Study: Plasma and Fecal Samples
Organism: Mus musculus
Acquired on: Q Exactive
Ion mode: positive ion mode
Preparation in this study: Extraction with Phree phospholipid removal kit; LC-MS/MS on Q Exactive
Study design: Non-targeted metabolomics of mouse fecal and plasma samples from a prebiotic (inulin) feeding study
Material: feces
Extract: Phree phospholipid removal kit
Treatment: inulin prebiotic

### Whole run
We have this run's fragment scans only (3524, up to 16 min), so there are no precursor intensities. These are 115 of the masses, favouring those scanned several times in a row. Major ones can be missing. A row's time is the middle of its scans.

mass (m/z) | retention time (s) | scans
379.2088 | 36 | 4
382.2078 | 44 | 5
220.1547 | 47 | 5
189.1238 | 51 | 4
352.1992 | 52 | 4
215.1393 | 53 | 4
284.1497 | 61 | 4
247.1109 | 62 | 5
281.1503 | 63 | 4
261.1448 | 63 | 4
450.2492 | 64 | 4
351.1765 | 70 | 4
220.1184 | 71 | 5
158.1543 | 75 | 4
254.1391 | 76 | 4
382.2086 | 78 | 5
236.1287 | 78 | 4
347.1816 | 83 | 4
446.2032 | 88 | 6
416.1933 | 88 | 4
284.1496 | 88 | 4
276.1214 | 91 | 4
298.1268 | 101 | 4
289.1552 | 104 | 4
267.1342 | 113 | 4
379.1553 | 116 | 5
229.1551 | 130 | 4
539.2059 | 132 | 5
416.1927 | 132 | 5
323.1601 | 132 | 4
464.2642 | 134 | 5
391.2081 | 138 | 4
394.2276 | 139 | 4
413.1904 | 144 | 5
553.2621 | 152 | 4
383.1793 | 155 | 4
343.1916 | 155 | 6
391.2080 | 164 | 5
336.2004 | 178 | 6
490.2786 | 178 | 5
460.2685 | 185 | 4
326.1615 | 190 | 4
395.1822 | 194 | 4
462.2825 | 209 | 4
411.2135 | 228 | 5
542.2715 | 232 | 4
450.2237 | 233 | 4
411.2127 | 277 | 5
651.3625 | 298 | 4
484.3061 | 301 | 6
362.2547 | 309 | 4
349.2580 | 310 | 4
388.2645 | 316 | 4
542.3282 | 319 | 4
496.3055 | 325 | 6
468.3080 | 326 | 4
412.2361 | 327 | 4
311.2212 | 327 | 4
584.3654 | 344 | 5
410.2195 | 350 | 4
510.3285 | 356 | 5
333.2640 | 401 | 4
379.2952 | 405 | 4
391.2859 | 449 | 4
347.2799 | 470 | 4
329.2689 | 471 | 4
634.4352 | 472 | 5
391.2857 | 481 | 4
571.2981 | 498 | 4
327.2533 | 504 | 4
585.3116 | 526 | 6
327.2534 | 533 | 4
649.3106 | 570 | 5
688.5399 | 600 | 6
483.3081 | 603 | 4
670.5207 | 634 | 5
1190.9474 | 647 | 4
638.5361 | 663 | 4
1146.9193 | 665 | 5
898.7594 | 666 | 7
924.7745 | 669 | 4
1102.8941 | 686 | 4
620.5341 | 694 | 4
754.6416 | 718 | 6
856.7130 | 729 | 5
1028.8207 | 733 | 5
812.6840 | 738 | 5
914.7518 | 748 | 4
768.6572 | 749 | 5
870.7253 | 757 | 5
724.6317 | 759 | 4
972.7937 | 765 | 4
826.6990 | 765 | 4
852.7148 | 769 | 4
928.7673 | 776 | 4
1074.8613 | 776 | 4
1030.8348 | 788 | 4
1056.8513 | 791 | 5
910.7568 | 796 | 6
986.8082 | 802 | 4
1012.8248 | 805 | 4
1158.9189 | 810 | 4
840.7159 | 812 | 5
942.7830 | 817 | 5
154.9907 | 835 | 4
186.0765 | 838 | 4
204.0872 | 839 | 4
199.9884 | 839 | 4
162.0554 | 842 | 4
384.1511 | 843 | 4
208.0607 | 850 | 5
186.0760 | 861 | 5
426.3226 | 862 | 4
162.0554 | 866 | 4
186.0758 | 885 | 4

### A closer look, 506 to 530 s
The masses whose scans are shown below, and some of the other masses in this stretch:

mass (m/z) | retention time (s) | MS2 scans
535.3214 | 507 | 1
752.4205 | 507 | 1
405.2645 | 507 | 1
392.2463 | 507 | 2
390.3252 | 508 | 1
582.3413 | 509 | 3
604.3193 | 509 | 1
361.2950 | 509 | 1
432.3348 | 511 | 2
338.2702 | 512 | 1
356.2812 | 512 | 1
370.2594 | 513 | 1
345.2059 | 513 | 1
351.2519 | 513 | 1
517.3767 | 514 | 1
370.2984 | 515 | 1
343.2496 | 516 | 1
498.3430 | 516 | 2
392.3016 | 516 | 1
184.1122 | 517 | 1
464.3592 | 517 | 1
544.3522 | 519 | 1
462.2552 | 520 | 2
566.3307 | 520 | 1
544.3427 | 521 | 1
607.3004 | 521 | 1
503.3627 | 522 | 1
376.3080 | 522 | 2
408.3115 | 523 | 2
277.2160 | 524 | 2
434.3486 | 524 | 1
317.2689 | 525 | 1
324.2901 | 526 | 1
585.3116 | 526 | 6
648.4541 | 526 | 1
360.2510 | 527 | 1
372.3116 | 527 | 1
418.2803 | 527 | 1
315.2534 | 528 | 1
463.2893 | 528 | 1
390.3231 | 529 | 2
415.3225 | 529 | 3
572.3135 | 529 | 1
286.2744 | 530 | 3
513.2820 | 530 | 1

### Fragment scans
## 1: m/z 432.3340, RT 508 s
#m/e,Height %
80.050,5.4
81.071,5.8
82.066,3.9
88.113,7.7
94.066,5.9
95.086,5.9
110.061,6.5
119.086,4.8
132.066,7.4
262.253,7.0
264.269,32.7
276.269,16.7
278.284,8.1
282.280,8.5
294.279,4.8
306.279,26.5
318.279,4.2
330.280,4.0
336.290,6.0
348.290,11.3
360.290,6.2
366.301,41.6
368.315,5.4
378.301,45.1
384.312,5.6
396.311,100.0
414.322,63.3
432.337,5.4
Ion C23H46NO6+, likely [M+H]+ of C23H45NO6; structure open.
Fragment ions:
  80.050 C5H6N+
  81.071 C6H9+
  88.113 C5H14N+
  94.066 C6H8N+
  95.086 C7H11+
  110.061 C6H8NO+
  119.086 C9H11+
  132.066 C5H10NO3+
  264.269 C18H34N+ loss of C5H12O6
  278.284 C19H36N+ loss of C4H10O6
  282.280 C18H36NO+ loss of C5H10O5
  294.279 C19H36NO+ loss of C4H10O5
  306.279 C20H36NO+
  318.279 C21H36NO+
  330.280 C22H36NO+
  336.290 C21H38NO2+
  348.290 C22H38NO2+
  360.290 C23H38NO2+
  366.301 C22H40NO3+
  368.315 C22H42NO3+ loss of CH2O2 + H2O
  378.301 C23H40NO3+ loss of 3 H2O
  384.312 C22H42NO4+ loss of CH4O2
  396.311 C23H42NO4+ loss of 2 H2O
  414.322 C23H44NO5+ loss of H2O
  432.337 precursor

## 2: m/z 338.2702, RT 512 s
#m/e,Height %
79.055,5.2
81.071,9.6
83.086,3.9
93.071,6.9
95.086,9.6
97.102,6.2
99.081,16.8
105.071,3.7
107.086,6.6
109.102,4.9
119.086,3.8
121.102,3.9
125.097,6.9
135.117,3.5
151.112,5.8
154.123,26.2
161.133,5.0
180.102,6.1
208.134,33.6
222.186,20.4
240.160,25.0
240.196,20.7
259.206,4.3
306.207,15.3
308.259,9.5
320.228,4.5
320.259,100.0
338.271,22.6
The ion is C20H36NO3+.
Fragment ions:
  79.055 C6H7+
  81.071 C6H9+
  93.071 C7H9+
  95.086 C7H11+
  97.102 C7H13+
  99.081 C6H11O+
  107.086 C8H11+
  109.102 C8H13+
  125.097 C8H13O+
  151.112 C10H15O+ loss of C10H21NO2
  154.123 C9H16NO+ loss of C11H20O2
  161.133 C12H17+ loss of C8H19NO3
  180.102 C10H14NO2+ loss of C10H22O
  208.134 C12H18NO2+ loss of C8H18O
  222.186 C14H24NO+ loss of C6H12O2
  240.160 C13H22NO3+ loss of C7H14
  240.196 C14H26NO2+ loss of C6H10O
  259.206 C18H27O+
  308.259 C19H34NO2+ loss of CH2O
  320.259 C20H34NO2+ loss of H2O
  338.271 precursor

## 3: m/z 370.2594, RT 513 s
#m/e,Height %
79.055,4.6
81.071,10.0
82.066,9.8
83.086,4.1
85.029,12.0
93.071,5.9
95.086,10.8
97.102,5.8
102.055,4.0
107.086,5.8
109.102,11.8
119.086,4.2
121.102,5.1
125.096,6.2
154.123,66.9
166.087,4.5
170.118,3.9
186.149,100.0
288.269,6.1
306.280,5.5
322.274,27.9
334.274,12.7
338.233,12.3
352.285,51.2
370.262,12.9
Ion C20H36NO5+, likely [M+H]+ of C20H35NO5; structure open.
Fragment ions:
  79.055 C6H7+
  81.071 C6H9+
  82.066 C5H8N+
  83.086 C6H11+
  85.029 C4H5O2+
  93.071 C7H9+
  95.086 C7H11+
  97.102 C7H13+
  102.055 C4H8NO2+
  107.086 C8H11+
  109.102 C8H13+
  119.086 C9H11+
  121.102 C9H13+
  125.096 C8H13O+
  154.123 C9H16NO+
  166.087 C9H12NO2+
  186.149 C10H20NO2+ loss of C10H16O3
  338.233 C19H32NO4+ loss of CH4O
  370.262 precursor
Candidates for C20H35NO5 [M+H]+, with the chance of each:
  0.12 COC(=O)CC1(CNC(=O)CCCCCCCCC(=O)O)CCCCC1 (in silico)
  0.88 not listed

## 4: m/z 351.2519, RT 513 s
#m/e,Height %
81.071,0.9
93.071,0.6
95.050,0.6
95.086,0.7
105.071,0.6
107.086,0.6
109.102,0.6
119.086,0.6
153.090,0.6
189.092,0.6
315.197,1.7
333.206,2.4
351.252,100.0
Tentative composition C21H35O4+. This scan alone may not settle the call.
Fragment ions:
  81.071 C6H9+
  93.071 C7H9+
  95.050 C6H7O+
  95.086 C7H11+
  105.071 C8H9+
  107.086 C8H11+
  109.102 C8H13+
  119.086 C9H11+
  189.092 C12H13O2+
  351.252 precursor

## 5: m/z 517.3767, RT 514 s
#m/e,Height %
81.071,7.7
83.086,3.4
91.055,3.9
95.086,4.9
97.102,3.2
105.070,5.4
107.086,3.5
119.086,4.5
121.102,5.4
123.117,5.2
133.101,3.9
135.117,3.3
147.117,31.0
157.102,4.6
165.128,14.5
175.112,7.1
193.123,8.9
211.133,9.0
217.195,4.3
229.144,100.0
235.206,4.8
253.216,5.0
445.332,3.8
Ion C28H53O8+, likely [M+H]+ of C28H52O8; structure open.
Fragment ions:
  81.071 C6H9+
  95.086 C7H11+
  105.070 C8H9+
  119.086 C9H11+
  121.102 C9H13+
  123.117 C9H15+
  147.117 C11H15+
  157.102 C12H13+
  165.128 C11H17O+
  175.112 C12H15O+
  193.123 C12H17O2+
  211.133 C12H19O3+
  217.195 C16H25+
  229.144 C12H21O4+
  235.206 C16H27O+
  253.216 C16H29O2+

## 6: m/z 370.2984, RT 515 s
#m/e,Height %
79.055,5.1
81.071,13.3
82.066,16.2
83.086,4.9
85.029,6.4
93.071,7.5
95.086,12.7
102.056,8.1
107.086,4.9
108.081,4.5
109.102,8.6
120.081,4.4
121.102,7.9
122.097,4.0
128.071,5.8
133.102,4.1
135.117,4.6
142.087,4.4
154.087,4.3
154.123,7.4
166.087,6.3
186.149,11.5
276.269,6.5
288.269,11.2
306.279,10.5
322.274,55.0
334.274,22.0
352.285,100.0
Tentative composition C21H40NO4+.
Fragment ions:
  79.055 C6H7+
  81.071 C6H9+
  82.066 C5H8N+
  83.086 C6H11+
  85.029 C4H5O2+
  93.071 C7H9+
  95.086 C7H11+
  102.056 C4H8NO2+
  107.086 C8H11+
  108.081 C7H10N+
  109.102 C8H13+
  120.081 C8H10N+
  121.102 C9H13+
  122.097 C8H12N+
  128.071 C6H10NO2+
  133.102 C10H13+
  135.117 C10H15+
  142.087 C7H12NO2+
  154.087 C8H12NO2+
  154.123 C9H16NO+
  166.087 C9H12NO2+
  186.149 C10H20NO2+ loss of C11H20O2
  276.269 C19H34N+ loss of C2H6O4
  288.269 C20H34N+
  306.279 C20H36NO+ loss of CH2O2 + H2O
  322.274 C20H36NO2+ loss of CH4O2
  334.274 C21H36NO2+ loss of 2 H2O
  352.285 C21H38NO3+ loss of H2O

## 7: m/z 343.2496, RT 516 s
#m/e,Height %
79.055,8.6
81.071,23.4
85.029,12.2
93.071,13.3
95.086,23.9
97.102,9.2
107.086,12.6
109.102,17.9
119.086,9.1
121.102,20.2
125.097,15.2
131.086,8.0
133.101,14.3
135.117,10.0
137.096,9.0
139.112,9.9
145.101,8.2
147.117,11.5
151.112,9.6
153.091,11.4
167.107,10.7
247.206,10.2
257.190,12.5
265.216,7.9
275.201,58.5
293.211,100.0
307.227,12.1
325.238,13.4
Ion C19H35O5+, likely [M+H]+ of C19H34O5; structure open.
Fragment ions:
  79.055 C6H7+
  81.071 C6H9+
  85.029 C4H5O2+
  93.071 C7H9+
  95.086 C7H11+
  97.102 C7H13+
  107.086 C8H11+
  109.102 C8H13+
  119.086 C9H11+
  121.102 C9H13+
  125.097 C8H13O+
  131.086 C10H11+
  133.101 C10H13+
  135.117 C10H15+
  137.096 C9H13O+
  139.112 C9H15O+
  145.101 C11H13+
  147.117 C11H15+
  151.112 C10H15O+ loss of C9H20O4
  153.091 C9H13O2+ loss of C10H22O3
  167.107 C10H15O2+ loss of C9H20O3
  247.206 C17H27O+
  257.190 C18H25O+
  265.216 C17H29O2+ loss of C2H6O3
  275.201 C18H27O2+
  293.211 C18H29O3+
  307.227 C19H31O3+ loss of 2 H2O
  325.238 C19H33O4+ loss of H2O
Candidates for C19H34O5 [M+H]+, with the chance of each:
  0.09 13-Hydroxy-9-methoxy-10-oxo-11-octadecenoic acid, CCCCCC(O)C=CC(=O)C(CCCCCCCC(=O)O)OC
  0.91 not listed

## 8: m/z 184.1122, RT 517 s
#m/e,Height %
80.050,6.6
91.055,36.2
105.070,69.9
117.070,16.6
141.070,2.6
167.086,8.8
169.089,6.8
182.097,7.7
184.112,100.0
The ion is C13H14N+.
Fragment ions:
  80.050 C5H6N+ loss of C8H8
  91.055 C7H7+ loss of C6H7N
  105.070 C8H9+ loss of C5H5N
  117.070 C9H9+ loss of C4H5N
  167.086 C13H11+ loss of NH3
  184.112 precursor

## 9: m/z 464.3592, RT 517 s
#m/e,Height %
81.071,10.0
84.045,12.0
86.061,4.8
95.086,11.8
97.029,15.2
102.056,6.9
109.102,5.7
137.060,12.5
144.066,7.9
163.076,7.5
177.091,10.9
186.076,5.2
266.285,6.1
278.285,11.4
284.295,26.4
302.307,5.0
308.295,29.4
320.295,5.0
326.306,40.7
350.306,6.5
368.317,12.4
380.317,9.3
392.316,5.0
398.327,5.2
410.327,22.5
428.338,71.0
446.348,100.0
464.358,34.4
Ion C24H50NO7+, likely [M+H]+ of C24H49NO7; structure open.
Fragment ions:
  81.071 C6H9+
  84.045 C4H6NO+
  86.061 C4H8NO+
  95.086 C7H11+
  97.029 C5H5O2+
  102.056 C4H8NO2+
  109.102 C8H13+
  137.060 C8H9O2+
  144.066 C6H10NO3+
  163.076 C10H11O2+
  177.091 C11H13O2+
  186.076 C8H12NO4+
  266.285 C18H36N+ loss of C6H14O7
  284.295 C18H38NO+ loss of C6H12O6
  302.307 C18H40NO2+ loss of C6H10O5
  320.295 C21H38NO+
  326.306 C20H40NO2+ loss of C4H10O5
  350.306 C22H40NO2+
  368.317 C22H42NO3+
  380.317 C23H42NO3+
  392.316 C24H42NO3+
  398.327 C23H44NO4+
  410.327 C24H44NO4+ loss of 3 H2O
  428.338 C24H46NO5+ loss of 2 H2O
  446.348 C24H48NO6+ loss of H2O
  464.358 precursor

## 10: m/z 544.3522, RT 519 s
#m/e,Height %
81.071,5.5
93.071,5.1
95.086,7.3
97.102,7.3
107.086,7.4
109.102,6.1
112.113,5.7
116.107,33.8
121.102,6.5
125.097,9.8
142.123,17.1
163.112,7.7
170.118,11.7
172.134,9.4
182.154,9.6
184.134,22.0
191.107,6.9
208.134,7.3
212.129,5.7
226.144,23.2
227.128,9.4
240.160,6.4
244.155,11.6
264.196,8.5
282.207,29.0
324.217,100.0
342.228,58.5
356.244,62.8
Ion C28H50NO9+, likely [M+H]+ of C28H49NO9; structure open.
Fragment ions:
  81.071 C6H9+
  93.071 C7H9+
  95.086 C7H11+
  97.102 C7H13+
  107.086 C8H11+
  109.102 C8H13+
  112.113 C7H14N+
  116.107 C6H14NO+
  121.102 C9H13+
  125.097 C8H13O+
  142.123 C8H16NO+
  163.112 C11H15O+
  170.118 C9H16NO2+
  172.134 C9H18NO2+
  182.154 C11H20NO+
  184.134 C10H18NO2+
  191.107 C12H15O2+
  208.134 C12H18NO2+
  212.129 C11H18NO3+
  226.144 C12H20NO3+
  227.128 C12H19O4+
  240.160 C13H22NO3+
  244.155 C12H22NO4+
  264.196 C16H26NO2+
  282.207 C16H28NO3+
  324.217 C18H30NO4+
  342.228 C18H32NO5+
  356.244 C19H34NO5+ loss of C9H16O4

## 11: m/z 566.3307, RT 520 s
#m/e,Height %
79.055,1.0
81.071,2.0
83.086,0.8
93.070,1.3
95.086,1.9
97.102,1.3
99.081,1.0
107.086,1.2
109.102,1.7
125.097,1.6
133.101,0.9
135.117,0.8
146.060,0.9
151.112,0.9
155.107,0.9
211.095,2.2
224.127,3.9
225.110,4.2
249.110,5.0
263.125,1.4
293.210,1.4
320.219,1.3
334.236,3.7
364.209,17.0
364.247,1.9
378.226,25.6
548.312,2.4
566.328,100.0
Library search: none. No formula scored well. Small ions: 125.097 C8H13O+, 109.102 C8H13+, 97.102 C7H13+, 95.086 C7H11+, 81.071 C6H9+.

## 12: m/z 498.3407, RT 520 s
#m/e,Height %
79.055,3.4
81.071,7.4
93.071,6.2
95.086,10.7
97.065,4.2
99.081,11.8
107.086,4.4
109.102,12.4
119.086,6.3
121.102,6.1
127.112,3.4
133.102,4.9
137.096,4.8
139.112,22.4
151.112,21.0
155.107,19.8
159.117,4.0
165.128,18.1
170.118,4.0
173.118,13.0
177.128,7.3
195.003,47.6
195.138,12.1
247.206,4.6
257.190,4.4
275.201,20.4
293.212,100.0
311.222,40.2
Tentative composition C27H48NO7+.
Fragment ions:
  81.071 C6H9+
  93.071 C7H9+
  95.086 C7H11+
  97.065 C6H9O+
  99.081 C6H11O+
  107.086 C8H11+
  109.102 C8H13+
  119.086 C9H11+
  121.102 C9H13+
  133.102 C10H13+
  137.096 C9H13O+
  139.112 C9H15O+
  151.112 C10H15O+
  155.107 C9H15O2+
  159.117 C12H15+
  165.128 C11H17O+
  173.118 C9H17O3+
  177.128 C12H17O+
  195.138 C12H19O2+
  247.206 C17H27O+
  257.190 C18H25O+
  275.201 C18H27O2+
  293.212 C18H29O3+
  311.222 C18H31O4+ loss of C9H17NO3

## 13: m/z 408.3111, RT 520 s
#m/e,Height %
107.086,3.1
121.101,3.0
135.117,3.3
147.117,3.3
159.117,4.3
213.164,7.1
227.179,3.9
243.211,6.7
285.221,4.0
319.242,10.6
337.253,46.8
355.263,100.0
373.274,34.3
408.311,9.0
[M+NH4]+ of C24H38O4; a weak lead is 7alpha-hydroxy-3-oxo-5beta-cholan-24-oate, CC(CCC(=O)O)C1CCC2C3C(O)CC4CC(=O)CCC4(C)C3CCC12C or something close to it. Class: Steroids and steroid derivatives.
Fragment ions:
  159.117 C12H15+
  213.164 C16H21+
  243.211 C18H27+ loss of C6H15NO4
  319.242 C24H31+
  337.253 C24H33O+
  355.263 C24H35O2+ loss of 2 H2O + NH3
  373.274 C24H37O3+ loss of H2O + NH3
  408.311 precursor

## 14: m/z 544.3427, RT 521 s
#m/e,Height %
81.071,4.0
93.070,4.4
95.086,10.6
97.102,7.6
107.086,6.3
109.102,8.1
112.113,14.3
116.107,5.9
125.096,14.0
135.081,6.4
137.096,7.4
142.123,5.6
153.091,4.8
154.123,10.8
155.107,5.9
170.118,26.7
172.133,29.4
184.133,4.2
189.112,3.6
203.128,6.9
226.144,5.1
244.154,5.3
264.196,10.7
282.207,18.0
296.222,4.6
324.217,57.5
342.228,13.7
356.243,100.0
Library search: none. Formula candidates: C28H51NO7P+ 0.14. Small ions: 125.096 C8H13O+, 116.107 C6H14NO+, 112.113 C7H14N+, 109.102 C8H13+, 107.086 C8H11+, 97.102 C7H13+, 95.086 C7H11+.

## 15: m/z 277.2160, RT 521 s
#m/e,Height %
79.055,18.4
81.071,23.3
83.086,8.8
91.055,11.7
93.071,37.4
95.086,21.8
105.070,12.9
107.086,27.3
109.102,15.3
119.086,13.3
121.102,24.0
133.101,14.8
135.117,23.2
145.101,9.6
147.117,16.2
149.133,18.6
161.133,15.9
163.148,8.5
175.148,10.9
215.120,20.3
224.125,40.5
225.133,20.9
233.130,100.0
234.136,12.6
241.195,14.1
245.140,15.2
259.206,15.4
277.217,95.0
The ion is C18H29O2+.
Fragment ions:
  79.055 C6H7+ loss of C12H22O2
  81.071 C6H9+ loss of C12H20O2
  83.086 C6H11+ loss of C12H18O2
  91.055 C7H7+ loss of C11H22O2
  93.071 C7H9+ loss of C11H20O2
  95.086 C7H11+ loss of C11H18O2
  105.070 C8H9+ loss of C10H20O2
  107.086 C8H11+ loss of C10H18O2
  109.102 C8H13+ loss of C10H16O2
  119.086 C9H11+ loss of C9H18O2
  121.102 C9H13+ loss of C9H16O2
  133.101 C10H13+ loss of C8H16O2
  135.117 C10H15+ loss of C8H14O2
  145.101 C11H13+ loss of C7H16O2
  147.117 C11H15+ loss of C7H14O2
  149.133 C11H17+ loss of C7H12O2
  161.133 C12H17+ loss of C6H12O2
  163.148 C12H19+ loss of C6H10O2
  175.148 C13H19+ loss of C5H10O2
  241.195 C18H25+ loss of 2 H2O
  259.206 C18H27O+ loss of H2O
  277.217 precursor

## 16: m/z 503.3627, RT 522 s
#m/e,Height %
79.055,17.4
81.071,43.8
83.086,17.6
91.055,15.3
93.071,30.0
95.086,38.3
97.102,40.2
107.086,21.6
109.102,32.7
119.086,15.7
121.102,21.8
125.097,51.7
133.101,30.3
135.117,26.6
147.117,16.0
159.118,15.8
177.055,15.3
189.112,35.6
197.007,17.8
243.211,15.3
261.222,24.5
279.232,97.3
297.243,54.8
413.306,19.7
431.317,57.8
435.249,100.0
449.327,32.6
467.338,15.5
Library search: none. No formula scored well. Small ions: 159.118 C12H15+, 147.117 C11H15+, 135.117 C10H15+, 133.101 C10H13+, 125.097 C8H13O+, 121.102 C9H13+, 119.086 C9H11+, 109.102 C8H13+, 107.086 C8H11+, 97.102 C7H13+, 95.086 C7H11+, 93.071 C7H9+, 91.055 C7H7+, 83.086 C6H11+, 81.071 C6H9+, 79.055 C6H7+.

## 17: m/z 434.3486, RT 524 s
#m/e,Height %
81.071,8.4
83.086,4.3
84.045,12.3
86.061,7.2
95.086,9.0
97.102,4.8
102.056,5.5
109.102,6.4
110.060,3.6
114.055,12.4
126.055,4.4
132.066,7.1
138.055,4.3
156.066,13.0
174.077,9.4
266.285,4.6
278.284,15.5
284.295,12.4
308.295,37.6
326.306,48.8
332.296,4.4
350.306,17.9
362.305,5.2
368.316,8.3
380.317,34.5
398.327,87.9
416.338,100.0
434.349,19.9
Ion C23H48NO6+, likely [M+H]+ of C23H47NO6; structure open.
Fragment ions:
  81.071 C6H9+
  83.086 C6H11+
  84.045 C4H6NO+
  86.061 C4H8NO+
  95.086 C7H11+
  97.102 C7H13+
  102.056 C4H8NO2+
  109.102 C8H13+
  114.055 C5H8NO2+
  126.055 C6H8NO2+
  132.066 C5H10NO3+
  138.055 C7H8NO2+
  156.066 C7H10NO3+
  174.077 C7H12NO4+
  266.285 C18H36N+ loss of C5H12O6
  284.295 C18H38NO+ loss of C5H10O5
  308.295 C20H38NO+
  326.306 C20H40NO2+ loss of C3H8O4
  332.296 C22H38NO+
  350.306 C22H40NO2+
  362.305 C23H40NO2+
  368.316 C22H42NO3+
  380.317 C23H42NO3+ loss of 3 H2O
  398.327 C23H44NO4+ loss of 2 H2O
  416.338 C23H46NO5+ loss of H2O
  434.349 precursor

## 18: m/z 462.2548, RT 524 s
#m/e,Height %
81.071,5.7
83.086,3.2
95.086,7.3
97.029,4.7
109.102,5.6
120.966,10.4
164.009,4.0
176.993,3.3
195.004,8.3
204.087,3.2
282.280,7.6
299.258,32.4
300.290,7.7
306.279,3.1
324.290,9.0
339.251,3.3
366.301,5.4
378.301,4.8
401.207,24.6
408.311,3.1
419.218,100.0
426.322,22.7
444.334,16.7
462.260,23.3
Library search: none. No formula scored well. Small ions: 109.102 C8H13+, 95.086 C7H11+, 81.071 C6H9+.

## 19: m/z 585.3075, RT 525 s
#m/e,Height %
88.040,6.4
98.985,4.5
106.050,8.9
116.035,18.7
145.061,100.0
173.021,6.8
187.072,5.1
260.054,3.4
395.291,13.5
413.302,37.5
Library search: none. No formula scored well. Small ions: 145.061 C5H9N2O3+, 116.035 C4H6NO3+, 106.050 C3H8NO3+, 88.040 C3H6NO2+.

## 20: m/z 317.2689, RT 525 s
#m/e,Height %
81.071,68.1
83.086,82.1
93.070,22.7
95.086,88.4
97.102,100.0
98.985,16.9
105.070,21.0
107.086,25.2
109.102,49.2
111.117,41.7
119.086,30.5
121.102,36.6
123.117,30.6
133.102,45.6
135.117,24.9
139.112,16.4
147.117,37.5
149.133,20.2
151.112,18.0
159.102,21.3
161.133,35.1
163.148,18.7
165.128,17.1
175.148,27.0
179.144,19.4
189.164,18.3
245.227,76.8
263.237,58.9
Ion C18H37O4+, likely [M+H]+ of C18H36O4; structure open. Class: Fatty Acyls.
Fragment ions:
  81.071 C6H9+
  83.086 C6H11+
  93.070 C7H9+
  95.086 C7H11+
  97.102 C7H13+
  105.070 C8H9+
  107.086 C8H11+
  109.102 C8H13+
  111.117 C8H15+
  119.086 C9H11+
  121.102 C9H13+
  123.117 C9H15+
  133.102 C10H13+
  135.117 C10H15+
  139.112 C9H15O+
  147.117 C11H15+
  149.133 C11H17+
  151.112 C10H15O+
  159.102 C8H15O3+ loss of C10H22O
  161.133 C12H17+
  163.148 C12H19+
  165.128 C11H17O+
  245.227 C18H29+
  263.237 C18H31O+ loss of 3 H2O

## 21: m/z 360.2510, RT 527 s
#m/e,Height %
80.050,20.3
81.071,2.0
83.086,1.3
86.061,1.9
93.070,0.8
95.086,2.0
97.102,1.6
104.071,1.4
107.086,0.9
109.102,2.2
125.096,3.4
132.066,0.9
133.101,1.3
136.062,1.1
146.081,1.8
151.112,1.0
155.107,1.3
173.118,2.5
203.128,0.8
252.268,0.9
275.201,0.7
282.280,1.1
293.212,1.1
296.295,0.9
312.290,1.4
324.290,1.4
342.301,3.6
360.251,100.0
A weak lead: NAE 18:3;O, C20H35NO3, [M+Na]+. Another ion of the same compound would help confirm this.
Fragment ions:
  80.050 C5H6N+
  81.071 C6H9+
  83.086 C6H11+
  86.061 C4H8NO+
  95.086 C7H11+
  97.102 C7H13+
  104.071 C4H10NO2+
  107.086 C8H11+
  109.102 C8H13+
  125.096 C8H13O+
  132.066 C5H10NO3+
  133.101 C10H13+
  146.081 C6H12NO3+
  151.112 C10H15O+
  155.107 C9H15O2+
  173.118 C9H17O3+ loss of C11H18NNa
  252.268 C17H34N+ loss of C3HNaO3
  293.212 C18H29O3+ loss of C2H6NNa
  360.251 precursor

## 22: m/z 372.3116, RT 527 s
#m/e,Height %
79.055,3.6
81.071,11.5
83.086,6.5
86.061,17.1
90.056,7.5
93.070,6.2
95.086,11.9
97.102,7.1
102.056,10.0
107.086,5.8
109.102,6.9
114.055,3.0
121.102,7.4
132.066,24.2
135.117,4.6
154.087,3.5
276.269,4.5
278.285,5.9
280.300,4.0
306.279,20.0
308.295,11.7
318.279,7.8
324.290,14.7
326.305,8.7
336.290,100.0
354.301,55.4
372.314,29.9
The ion is C21H42NO4+.
Fragment ions:
  81.071 C6H9+
  83.086 C6H11+
  86.061 C4H8NO+
  90.056 C3H8NO2+
  93.070 C7H9+
  95.086 C7H11+
  97.102 C7H13+
  102.056 C4H8NO2+
  107.086 C8H11+
  109.102 C8H13+
  121.102 C9H13+
  132.066 C5H10NO3+
  135.117 C10H15+
  276.269 C19H34N+
  278.285 C19H36N+ loss of C2H6O4
  280.300 C19H38N+ loss of C2H4O4
  306.279 C20H36NO+
  308.295 C20H38NO+ loss of CH2O2 + H2O
  318.279 C21H36NO+ loss of 3 H2O
  324.290 C20H38NO2+ loss of CH4O2
  326.305 C20H40NO2+ loss of CH2O2
  336.290 C21H38NO2+ loss of 2 H2O
  354.301 C21H40NO3+ loss of H2O
  372.314 precursor

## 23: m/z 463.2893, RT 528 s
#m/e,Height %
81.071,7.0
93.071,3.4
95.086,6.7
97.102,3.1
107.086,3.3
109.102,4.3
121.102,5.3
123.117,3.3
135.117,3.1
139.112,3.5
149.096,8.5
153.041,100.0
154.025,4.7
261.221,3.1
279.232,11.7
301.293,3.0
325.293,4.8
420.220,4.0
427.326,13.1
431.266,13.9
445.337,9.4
Tentative composition C24H39N4O5+.
Fragment ions:
  81.071 C6H9+
  95.086 C7H11+
  109.102 C8H13+
  121.102 C9H13+
  149.096 C10H13O+
  153.041 C5H5N4O2+
  154.025 C5H4N3O3+
  279.232 C18H31O2+ loss of C6H8N4O3
  431.266 C23H35N4O4+ loss of CH4O

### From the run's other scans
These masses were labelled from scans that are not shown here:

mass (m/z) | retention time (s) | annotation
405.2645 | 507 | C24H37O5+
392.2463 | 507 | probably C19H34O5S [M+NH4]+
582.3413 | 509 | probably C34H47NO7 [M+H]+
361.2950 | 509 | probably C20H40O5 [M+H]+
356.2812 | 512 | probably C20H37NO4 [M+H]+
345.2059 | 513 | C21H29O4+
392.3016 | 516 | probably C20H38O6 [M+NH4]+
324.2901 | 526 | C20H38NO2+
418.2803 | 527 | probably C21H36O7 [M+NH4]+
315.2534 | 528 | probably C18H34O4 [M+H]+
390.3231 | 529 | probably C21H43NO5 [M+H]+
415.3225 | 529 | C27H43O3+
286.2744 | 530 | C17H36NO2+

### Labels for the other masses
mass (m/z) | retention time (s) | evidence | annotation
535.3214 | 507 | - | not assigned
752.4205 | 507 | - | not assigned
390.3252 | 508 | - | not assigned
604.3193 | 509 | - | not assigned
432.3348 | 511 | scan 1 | probably C23H45NO6 [M+H]+
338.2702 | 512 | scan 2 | C20H36NO3+
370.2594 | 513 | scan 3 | probably C20H35NO5 [M+H]+
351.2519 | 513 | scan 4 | tentatively C21H35O4+
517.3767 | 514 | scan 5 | probably C28H52O8 [M+H]+
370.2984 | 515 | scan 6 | tentatively C21H40NO4+
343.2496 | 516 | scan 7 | probably C19H34O5 [M+H]+
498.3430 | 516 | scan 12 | tentatively C27H48NO7+
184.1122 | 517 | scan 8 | C13H14N+
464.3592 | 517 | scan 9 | probably C24H49NO7 [M+H]+
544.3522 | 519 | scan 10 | probably C28H49NO9 [M+H]+
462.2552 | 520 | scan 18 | not assigned
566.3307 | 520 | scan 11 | not assigned
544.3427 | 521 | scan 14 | not assigned
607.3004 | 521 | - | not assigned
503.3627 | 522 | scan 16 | not assigned
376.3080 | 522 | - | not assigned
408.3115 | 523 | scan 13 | tentatively 7alpha-hydroxy-3-oxo-5beta-cholan-24-oate or an isomer, C24H38O4 [M+NH4]+
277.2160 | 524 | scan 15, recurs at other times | C18H29O2+ (perhaps background, or a peak's tail)
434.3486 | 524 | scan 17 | probably C23H47NO6 [M+H]+
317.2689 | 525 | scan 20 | probably C18H36O4 [M+H]+
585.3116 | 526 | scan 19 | not assigned
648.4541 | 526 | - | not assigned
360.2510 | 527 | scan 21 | tentatively NAE 18:3;O, C20H35NO3 [M+Na]+
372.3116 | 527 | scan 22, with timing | probably [M+H-H2O]+ of the molecule that gives 390.3231 (C21H43NO5)
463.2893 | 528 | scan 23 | tentatively C24H39N4O5+
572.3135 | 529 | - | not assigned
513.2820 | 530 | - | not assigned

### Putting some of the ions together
- At 529 s, 2 masses probably come from one molecule, C21H43NO5: 390.3231 [M+H]+ and 372.3116 [M+H-H2O]+.